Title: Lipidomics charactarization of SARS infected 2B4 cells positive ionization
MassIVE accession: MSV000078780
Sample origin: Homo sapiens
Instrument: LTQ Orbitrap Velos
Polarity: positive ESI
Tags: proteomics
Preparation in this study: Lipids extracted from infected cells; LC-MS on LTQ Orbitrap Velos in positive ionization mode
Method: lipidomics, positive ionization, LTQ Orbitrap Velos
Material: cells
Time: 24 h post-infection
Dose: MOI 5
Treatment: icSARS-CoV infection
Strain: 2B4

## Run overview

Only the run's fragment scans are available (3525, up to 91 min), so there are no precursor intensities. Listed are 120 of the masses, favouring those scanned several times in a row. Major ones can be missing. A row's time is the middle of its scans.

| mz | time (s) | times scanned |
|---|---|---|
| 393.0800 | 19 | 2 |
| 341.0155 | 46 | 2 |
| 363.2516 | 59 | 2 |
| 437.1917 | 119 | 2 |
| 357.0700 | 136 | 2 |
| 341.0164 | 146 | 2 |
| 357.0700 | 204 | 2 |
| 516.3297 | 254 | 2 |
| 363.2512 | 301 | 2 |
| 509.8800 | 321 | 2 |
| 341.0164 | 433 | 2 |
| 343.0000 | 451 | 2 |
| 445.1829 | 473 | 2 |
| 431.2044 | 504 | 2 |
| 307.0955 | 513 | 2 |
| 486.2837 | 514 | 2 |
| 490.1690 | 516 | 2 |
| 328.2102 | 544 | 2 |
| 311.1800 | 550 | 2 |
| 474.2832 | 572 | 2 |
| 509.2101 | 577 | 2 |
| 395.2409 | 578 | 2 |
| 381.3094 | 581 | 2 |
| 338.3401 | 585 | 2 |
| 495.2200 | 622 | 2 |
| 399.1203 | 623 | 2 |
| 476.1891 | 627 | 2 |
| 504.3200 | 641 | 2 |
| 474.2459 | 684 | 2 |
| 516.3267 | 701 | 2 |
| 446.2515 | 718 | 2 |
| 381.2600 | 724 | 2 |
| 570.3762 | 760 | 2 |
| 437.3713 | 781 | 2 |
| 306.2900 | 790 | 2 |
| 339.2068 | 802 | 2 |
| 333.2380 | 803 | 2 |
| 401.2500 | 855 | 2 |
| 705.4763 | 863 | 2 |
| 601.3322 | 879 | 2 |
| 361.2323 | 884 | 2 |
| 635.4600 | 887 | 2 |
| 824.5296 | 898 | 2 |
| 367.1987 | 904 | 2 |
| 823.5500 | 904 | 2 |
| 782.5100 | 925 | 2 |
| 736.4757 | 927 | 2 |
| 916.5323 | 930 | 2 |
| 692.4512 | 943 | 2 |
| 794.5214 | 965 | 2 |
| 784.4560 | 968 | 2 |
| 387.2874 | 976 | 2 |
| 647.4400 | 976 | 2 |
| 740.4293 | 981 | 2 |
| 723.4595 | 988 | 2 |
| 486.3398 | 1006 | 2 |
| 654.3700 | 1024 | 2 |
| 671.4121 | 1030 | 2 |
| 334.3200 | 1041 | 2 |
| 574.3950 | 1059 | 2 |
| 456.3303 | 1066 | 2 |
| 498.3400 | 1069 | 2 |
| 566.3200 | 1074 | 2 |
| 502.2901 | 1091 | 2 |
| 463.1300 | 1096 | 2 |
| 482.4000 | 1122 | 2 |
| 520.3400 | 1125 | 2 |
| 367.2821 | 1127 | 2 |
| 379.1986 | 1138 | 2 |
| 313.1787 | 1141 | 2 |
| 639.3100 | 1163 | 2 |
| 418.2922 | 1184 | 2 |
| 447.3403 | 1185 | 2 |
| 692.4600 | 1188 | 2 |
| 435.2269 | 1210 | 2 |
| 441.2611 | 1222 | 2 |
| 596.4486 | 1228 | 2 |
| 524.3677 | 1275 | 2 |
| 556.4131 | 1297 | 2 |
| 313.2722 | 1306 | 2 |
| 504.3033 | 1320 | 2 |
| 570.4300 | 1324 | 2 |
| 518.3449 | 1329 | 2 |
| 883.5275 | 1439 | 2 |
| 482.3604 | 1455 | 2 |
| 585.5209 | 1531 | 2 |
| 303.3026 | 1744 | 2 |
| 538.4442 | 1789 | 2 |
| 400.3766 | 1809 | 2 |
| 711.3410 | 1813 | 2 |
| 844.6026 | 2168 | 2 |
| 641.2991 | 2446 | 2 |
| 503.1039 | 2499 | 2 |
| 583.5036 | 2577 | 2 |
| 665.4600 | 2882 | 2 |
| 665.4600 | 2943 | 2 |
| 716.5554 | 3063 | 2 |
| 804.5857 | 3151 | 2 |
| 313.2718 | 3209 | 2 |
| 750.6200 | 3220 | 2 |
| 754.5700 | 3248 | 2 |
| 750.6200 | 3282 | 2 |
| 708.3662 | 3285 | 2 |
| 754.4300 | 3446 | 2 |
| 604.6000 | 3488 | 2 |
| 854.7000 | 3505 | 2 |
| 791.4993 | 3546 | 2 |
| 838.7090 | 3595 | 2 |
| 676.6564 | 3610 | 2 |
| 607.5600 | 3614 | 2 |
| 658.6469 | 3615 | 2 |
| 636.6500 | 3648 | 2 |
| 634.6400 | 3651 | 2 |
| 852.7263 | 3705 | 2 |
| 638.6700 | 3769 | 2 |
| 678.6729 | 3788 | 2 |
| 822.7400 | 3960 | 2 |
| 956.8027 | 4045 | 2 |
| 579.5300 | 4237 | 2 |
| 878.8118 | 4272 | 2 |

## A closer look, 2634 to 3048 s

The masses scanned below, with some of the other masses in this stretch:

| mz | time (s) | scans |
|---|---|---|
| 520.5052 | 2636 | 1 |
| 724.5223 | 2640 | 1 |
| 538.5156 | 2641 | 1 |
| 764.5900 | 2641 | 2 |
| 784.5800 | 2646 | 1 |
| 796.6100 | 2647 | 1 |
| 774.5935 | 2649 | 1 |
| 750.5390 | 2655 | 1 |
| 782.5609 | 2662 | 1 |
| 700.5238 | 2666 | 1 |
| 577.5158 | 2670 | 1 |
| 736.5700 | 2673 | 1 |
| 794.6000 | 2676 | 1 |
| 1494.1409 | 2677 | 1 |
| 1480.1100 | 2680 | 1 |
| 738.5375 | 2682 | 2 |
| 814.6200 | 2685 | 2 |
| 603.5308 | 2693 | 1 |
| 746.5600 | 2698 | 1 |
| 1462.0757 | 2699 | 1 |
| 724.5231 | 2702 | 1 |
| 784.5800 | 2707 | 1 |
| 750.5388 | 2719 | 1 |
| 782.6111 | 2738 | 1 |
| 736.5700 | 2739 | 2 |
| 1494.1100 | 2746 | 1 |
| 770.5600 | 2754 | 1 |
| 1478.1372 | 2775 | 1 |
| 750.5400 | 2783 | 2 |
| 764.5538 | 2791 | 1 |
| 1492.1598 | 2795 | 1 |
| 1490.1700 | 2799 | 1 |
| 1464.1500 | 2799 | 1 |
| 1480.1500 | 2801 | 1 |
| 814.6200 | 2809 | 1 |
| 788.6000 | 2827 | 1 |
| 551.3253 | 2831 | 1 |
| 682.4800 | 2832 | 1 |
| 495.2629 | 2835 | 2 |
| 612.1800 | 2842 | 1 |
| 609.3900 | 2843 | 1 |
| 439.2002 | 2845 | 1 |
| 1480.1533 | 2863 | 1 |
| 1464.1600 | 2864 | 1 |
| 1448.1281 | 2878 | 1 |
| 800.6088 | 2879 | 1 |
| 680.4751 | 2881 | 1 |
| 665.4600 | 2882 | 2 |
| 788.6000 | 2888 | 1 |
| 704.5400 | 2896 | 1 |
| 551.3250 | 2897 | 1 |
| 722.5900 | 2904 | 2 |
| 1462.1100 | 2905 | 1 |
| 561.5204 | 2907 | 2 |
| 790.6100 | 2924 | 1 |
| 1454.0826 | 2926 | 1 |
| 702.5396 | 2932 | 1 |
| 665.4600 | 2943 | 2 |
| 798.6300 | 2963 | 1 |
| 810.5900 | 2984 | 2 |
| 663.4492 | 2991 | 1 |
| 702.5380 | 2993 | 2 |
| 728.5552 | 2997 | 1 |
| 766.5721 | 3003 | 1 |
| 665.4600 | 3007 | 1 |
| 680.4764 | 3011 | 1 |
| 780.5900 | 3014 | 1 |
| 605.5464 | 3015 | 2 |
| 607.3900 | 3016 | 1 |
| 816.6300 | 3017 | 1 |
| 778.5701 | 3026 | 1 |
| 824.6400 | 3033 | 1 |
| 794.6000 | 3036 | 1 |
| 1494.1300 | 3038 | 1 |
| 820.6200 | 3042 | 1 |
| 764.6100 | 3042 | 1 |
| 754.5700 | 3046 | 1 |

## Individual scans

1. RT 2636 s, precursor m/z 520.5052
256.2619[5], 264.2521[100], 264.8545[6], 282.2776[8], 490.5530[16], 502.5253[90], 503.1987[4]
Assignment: The ion is C34H66NO2+. This scan alone may not settle the call. Much of the strong signal is not assigned to this ion.

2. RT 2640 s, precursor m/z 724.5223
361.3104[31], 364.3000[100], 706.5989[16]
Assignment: Best ion formula, uncertain: C41H75NO7P+. This scan alone may not settle the call.

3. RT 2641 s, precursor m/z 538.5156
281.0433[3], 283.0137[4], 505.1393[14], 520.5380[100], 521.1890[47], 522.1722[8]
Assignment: The ion is C34H68NO3+. This scan alone may not settle the call. Much of the strong signal is not assigned to this ion.

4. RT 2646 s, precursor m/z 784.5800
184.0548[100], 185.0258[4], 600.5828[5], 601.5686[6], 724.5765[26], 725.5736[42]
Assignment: Best ion formula, uncertain: C44H83NO8P+. Much of the strong signal is not assigned to this ion.

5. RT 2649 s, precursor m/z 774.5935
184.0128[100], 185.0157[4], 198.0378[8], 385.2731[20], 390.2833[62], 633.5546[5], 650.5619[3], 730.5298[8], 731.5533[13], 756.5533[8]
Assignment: Best ion formula, uncertain: C43H85NO8P+. This scan alone may not settle the call.
Assigned peaks:
385.2731 C25H37O3+
633.5546 C37H78O5P+ (C6H7NO3 lost)
731.5533 C41H80O8P+ (C2H5N lost)

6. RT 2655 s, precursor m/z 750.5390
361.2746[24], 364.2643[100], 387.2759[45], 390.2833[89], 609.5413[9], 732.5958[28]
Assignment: The ion is C43H77NO7P+.

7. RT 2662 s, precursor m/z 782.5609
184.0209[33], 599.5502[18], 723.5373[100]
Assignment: Best ion formula, uncertain: C42H82NNaO8P+. This scan alone may not settle the call.

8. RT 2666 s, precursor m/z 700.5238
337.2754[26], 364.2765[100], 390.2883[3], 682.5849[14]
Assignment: Best ion formula, uncertain: C39H75NO7P+.

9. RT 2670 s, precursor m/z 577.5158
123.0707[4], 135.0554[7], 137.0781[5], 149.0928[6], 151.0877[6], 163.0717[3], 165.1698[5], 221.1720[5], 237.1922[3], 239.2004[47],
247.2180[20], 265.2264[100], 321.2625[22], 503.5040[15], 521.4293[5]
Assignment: The ion is C37H69O4+. This scan alone may not settle the call.

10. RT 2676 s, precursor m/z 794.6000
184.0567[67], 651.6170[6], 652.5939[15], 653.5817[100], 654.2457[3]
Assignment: Best ion formula, uncertain: C46H85NO7P+.
Assigned peaks:
653.5817 C44H77O3+ (C2H8NO4P lost)

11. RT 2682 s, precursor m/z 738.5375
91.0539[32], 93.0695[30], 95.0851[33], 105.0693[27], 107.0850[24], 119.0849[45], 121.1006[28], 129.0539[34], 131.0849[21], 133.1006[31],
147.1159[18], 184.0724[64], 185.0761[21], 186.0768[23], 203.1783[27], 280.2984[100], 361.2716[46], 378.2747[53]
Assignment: ether phosphatidylcholine; PC O-34:5; C42H76NO7P; [M+H]+.
Assigned peaks:
91.0539 C7H7+
93.0695 C7H9+
95.0851 C7H11+
105.0693 C8H9+
107.0850 C8H11+
119.0849 C9H11+
121.1006 C9H13+
129.0539 C6H9O3+
131.0849 C10H11+
133.1006 C10H13+
147.1159 C11H15+
184.0724 C5H15NO4P+
203.1783 C15H23+
280.2984 C19H38N+
361.2716 C23H37O3+
378.2747 C19H41NO4P+

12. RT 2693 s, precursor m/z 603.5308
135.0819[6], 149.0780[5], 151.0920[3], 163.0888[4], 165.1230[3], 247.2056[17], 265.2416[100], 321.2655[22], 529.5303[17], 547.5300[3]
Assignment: The ion is C39H71O4+. This scan alone may not settle the call.

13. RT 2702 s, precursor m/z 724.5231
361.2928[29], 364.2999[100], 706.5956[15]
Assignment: Best ion formula, uncertain: C41H75NO7P+.

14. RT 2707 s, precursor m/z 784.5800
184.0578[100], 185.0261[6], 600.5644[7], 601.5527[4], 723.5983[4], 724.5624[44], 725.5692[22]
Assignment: Best ion formula, uncertain: C44H83NO8P+. This scan alone may not settle the call.

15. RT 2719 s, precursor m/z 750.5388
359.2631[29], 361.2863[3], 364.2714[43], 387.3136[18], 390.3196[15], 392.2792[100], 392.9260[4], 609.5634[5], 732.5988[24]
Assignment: Best ion formula, uncertain: C43H77NO7P+. This scan alone may not settle the call.
Assigned peaks:
392.2792 C23H38NO4+

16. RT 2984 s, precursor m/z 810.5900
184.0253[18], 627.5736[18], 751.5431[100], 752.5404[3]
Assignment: Best ion formula, uncertain: C46H83NO8P+. What was isolated is the M+2 isotope of that ion.

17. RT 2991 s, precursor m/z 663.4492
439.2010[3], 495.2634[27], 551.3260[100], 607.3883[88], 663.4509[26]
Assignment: Tentatively Tris(2,4-di-tert-butylphenyl)phosphate, CC(C)(C)c1ccc(OP(=O)(Oc2ccc(C(C)(C)C)cc2C(C)(C)C)Oc2ccc(C(C)(C)C)cc2C(C)(C)C)c(C(C)(C)C)c1 (C42H63O4P, [M+H]+). Class: Organic phosphoric acids and derivatives.
Assigned peaks:
495.2634 C30H40O4P+ (C12H24 lost)
551.3260 C34H48O4P+ (C8H16 lost)
607.3883 C38H56O4P+ (C4H8 lost)
663.4509 C42H64O4P+ (precursor)
Structure candidates for C42H63O4P [M+H]+, most likely first:
Tris(2,4-di-tert-butylphenyl)phosphate, CC(C)(C)c1ccc(OP(=O)(Oc2ccc(C(C)(C)C)cc2C(C)(C)C)Oc2ccc(C(C)(C)C)cc2C(C)(C)C)c(C(C)(C)C)c1 50%
other 50%

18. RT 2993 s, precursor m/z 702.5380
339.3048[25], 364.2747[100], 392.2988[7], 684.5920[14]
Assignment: Best ion formula, uncertain: C39H77NO7P+. Class: Glycerophospholipids. This scan alone may not settle the call.

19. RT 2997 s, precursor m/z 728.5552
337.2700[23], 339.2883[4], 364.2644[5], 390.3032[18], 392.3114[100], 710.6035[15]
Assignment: The ion is C41H79NO7P+.

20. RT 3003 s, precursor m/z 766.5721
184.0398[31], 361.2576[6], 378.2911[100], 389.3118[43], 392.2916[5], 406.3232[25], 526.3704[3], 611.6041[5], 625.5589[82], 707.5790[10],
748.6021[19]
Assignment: Best ion formula, uncertain: C44H81NO7P+. This scan alone may not settle the call.

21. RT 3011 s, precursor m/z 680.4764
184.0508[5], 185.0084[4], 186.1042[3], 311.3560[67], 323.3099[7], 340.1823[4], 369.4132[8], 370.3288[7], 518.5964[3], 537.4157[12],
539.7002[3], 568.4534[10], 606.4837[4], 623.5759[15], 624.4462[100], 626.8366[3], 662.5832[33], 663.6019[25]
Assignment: Best ion formula, uncertain: C42H67NO4P+. This ion alone may not settle the call. Much of the strong signal is not assigned to this ion.

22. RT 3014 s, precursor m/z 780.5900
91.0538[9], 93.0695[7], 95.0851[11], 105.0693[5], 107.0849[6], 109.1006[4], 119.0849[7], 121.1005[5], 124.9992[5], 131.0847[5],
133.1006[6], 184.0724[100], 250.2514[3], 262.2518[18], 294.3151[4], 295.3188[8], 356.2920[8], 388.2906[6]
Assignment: Ion C45H83NO7P+, likely [M+H]+ of C45H82NO7P; structure open. Class: Glycerophospholipids.
Assigned peaks:
91.0538 C7H7+
93.0695 C7H9+
95.0851 C7H11+
105.0693 C8H9+
107.0849 C8H11+
109.1006 C8H13+
119.0849 C9H11+
121.1005 C9H13+
124.9992 C2H6O4P+
131.0847 C10H11+
133.1006 C10H13+
184.0724 C5H15NO4P+
262.2518 C18H32N+
356.2920 C24H38NO+

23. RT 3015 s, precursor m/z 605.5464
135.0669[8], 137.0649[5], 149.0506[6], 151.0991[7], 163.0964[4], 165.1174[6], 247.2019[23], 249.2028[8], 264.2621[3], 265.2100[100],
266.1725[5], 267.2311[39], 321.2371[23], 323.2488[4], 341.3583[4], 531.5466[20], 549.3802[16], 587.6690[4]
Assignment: Best ion formula, uncertain: C39H73O4+. This scan alone may not settle the call.

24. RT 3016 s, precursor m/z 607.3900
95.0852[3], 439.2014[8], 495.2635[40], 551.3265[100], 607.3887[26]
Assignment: Ion C38H56O4P+, likely [M+H]+ of C38H55O4P; structure open.
Assigned peaks:
439.2014 C26H32O4P+ (C12H24 lost)
495.2635 C30H40O4P+ (C8H16 lost)
551.3265 C34H48O4P+ (C4H8 lost)
607.3887 C38H56O4P+ (precursor)
Structure candidates for C38H55O4P [M+H]+, most likely first:
CC(C)(C)c1ccc(OP(=O)(Oc2ccc(C(C)(C)C)cc2C(C)(C)C)Oc2ccc(C(C)(C)C)cc2C(C)(C)C)cc1 (in silico) 12%
(2-tert-butylphenyl) bis(2,4-ditert-butylphenyl) phosphate, CC(C)(C)c1ccc(OP(=O)(Oc2ccccc2C(C)(C)C)Oc2ccc(C(C)(C)C)cc2C(C)(C)C)c(C(C)(C)C)c1 4%
CC(C)(C)CC(C)(C)c1ccc(OP(=O)(Oc2ccc(C(C)(C)C)cc2)Oc2ccc(C(C)(C)CC(C)(C)C)cc2)cc1 (in silico) 3%
other 81%

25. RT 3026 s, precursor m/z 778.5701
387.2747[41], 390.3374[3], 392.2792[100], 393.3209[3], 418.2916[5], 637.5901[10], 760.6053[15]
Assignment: Best ion formula, uncertain: C45H81NO7P+. Class: Glycerophospholipids.
Assigned peaks:
387.2747 C24H37NO3+•
392.2792 C23H38NO4+
637.5901 C44H77O2+ (CH4NO5P lost)

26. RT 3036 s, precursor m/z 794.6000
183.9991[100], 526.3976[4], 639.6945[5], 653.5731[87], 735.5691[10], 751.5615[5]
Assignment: Best ion formula, uncertain: C46H85NO7P+.
Assigned peaks:
183.9991 C3H7NO6P+
653.5731 C43H75NO3+•
751.5615 C44H80O7P+ (C2H5N lost)

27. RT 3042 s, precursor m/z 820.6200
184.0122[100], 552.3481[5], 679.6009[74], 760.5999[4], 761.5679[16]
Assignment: Best ion formula, uncertain: C48H87NO7P+.
Assigned peaks:
679.6009 C46H79O3+ (C2H8NO4P lost)
761.5679 C45H80NO6P+•

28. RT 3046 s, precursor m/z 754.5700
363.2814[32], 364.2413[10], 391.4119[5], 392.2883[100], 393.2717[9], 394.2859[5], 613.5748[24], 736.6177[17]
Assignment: The ion is C43H81NO7P+.

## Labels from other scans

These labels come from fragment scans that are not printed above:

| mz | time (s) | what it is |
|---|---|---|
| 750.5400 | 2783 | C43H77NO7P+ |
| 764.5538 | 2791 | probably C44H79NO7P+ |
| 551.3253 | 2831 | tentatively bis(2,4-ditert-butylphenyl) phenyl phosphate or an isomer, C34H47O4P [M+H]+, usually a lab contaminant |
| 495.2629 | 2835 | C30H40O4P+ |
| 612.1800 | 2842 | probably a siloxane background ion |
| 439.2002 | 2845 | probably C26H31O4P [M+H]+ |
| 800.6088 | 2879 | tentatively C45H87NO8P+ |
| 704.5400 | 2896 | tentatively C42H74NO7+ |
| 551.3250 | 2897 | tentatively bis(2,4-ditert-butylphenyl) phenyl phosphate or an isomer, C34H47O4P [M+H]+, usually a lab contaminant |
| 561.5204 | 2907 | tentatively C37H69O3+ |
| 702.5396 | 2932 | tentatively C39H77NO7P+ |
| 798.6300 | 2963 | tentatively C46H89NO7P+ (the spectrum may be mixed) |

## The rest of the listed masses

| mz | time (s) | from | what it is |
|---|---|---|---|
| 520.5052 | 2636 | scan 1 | probably C34H66NO2+ (the spectrum may be mixed) |
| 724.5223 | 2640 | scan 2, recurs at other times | tentatively C41H75NO7P+ (perhaps background, or a peak's tail) |
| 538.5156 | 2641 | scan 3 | probably C34H68NO3+ (the spectrum may be mixed) |
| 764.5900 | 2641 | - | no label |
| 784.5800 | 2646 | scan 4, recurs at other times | tentatively C44H83NO8P+ (the spectrum may be mixed) (perhaps background, or a peak's tail) |
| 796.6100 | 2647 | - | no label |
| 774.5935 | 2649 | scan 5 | tentatively C43H85NO8P+ |
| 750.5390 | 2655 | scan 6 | probably C43H77NO7P+ |
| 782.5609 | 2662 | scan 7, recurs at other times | tentatively C42H82NNaO8P+ (perhaps background, or a peak's tail) |
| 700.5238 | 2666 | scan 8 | tentatively C39H75NO7P+ |
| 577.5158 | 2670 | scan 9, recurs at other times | probably C37H69O4+ (perhaps background, or a peak's tail) |
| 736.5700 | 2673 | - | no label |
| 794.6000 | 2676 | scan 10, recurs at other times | tentatively C46H85NO7P+ (perhaps background, or a peak's tail) |
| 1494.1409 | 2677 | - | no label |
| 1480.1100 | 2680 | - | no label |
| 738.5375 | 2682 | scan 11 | PC O-34:5, C42H76NO7P [M+H]+ |
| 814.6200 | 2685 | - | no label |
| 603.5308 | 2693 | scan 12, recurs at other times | probably C39H71O4+ (perhaps background, or a peak's tail) |
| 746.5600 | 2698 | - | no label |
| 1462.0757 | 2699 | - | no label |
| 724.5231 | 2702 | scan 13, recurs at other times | tentatively C41H75NO7P+ (perhaps background, or a peak's tail) |
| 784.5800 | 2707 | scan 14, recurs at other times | tentatively C44H83NO8P+ (perhaps background, or a peak's tail) |
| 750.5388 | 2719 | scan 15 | tentatively C43H77NO7P+ |
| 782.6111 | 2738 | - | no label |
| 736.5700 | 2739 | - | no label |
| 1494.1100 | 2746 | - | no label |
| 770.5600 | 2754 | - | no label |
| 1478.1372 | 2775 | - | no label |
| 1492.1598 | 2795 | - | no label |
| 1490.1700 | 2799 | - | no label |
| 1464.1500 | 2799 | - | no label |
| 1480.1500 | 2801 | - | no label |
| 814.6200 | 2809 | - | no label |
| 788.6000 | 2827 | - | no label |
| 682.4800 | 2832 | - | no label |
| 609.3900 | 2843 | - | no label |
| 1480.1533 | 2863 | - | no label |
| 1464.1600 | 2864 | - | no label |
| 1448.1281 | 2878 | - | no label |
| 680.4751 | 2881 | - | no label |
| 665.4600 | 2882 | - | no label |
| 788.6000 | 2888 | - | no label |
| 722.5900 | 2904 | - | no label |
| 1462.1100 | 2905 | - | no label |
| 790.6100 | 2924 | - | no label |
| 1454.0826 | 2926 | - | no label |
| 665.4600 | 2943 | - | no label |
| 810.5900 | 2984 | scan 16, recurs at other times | perhaps an isotope peak of C46H83NO8P+ (perhaps background, or a peak's tail) |
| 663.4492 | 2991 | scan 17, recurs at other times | tentatively Tris(2,4-di-tert-butylphenyl)phosphate, C42H63O4P [M+H]+, usually a lab contaminant (perhaps background, or a peak's tail) |
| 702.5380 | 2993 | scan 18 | tentatively C39H77NO7P+ |
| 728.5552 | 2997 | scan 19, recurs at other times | probably C41H79NO7P+ (perhaps background, or a peak's tail) |
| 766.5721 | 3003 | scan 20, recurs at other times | tentatively C44H81NO7P+ (perhaps background, or a peak's tail) |
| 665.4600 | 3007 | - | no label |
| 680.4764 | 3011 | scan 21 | tentatively C42H67NO4P+ (the spectrum may be mixed) |
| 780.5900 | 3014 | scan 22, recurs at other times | probably C45H82NO7P [M+H]+ (perhaps background, or a peak's tail) |
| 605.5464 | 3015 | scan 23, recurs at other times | tentatively C39H73O4+ (perhaps background, or a peak's tail) |
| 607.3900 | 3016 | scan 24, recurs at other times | probably C38H55O4P [M+H]+ (perhaps background, or a peak's tail) |
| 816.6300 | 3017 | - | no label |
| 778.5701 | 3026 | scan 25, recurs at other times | tentatively C45H81NO7P+ (perhaps background, or a peak's tail) |
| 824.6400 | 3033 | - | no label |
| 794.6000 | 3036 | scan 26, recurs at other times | tentatively C46H85NO7P+ (perhaps background, or a peak's tail) |
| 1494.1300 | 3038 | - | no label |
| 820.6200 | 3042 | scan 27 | tentatively C48H87NO7P+ |
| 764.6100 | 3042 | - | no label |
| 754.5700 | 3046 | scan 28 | probably C43H81NO7P+ |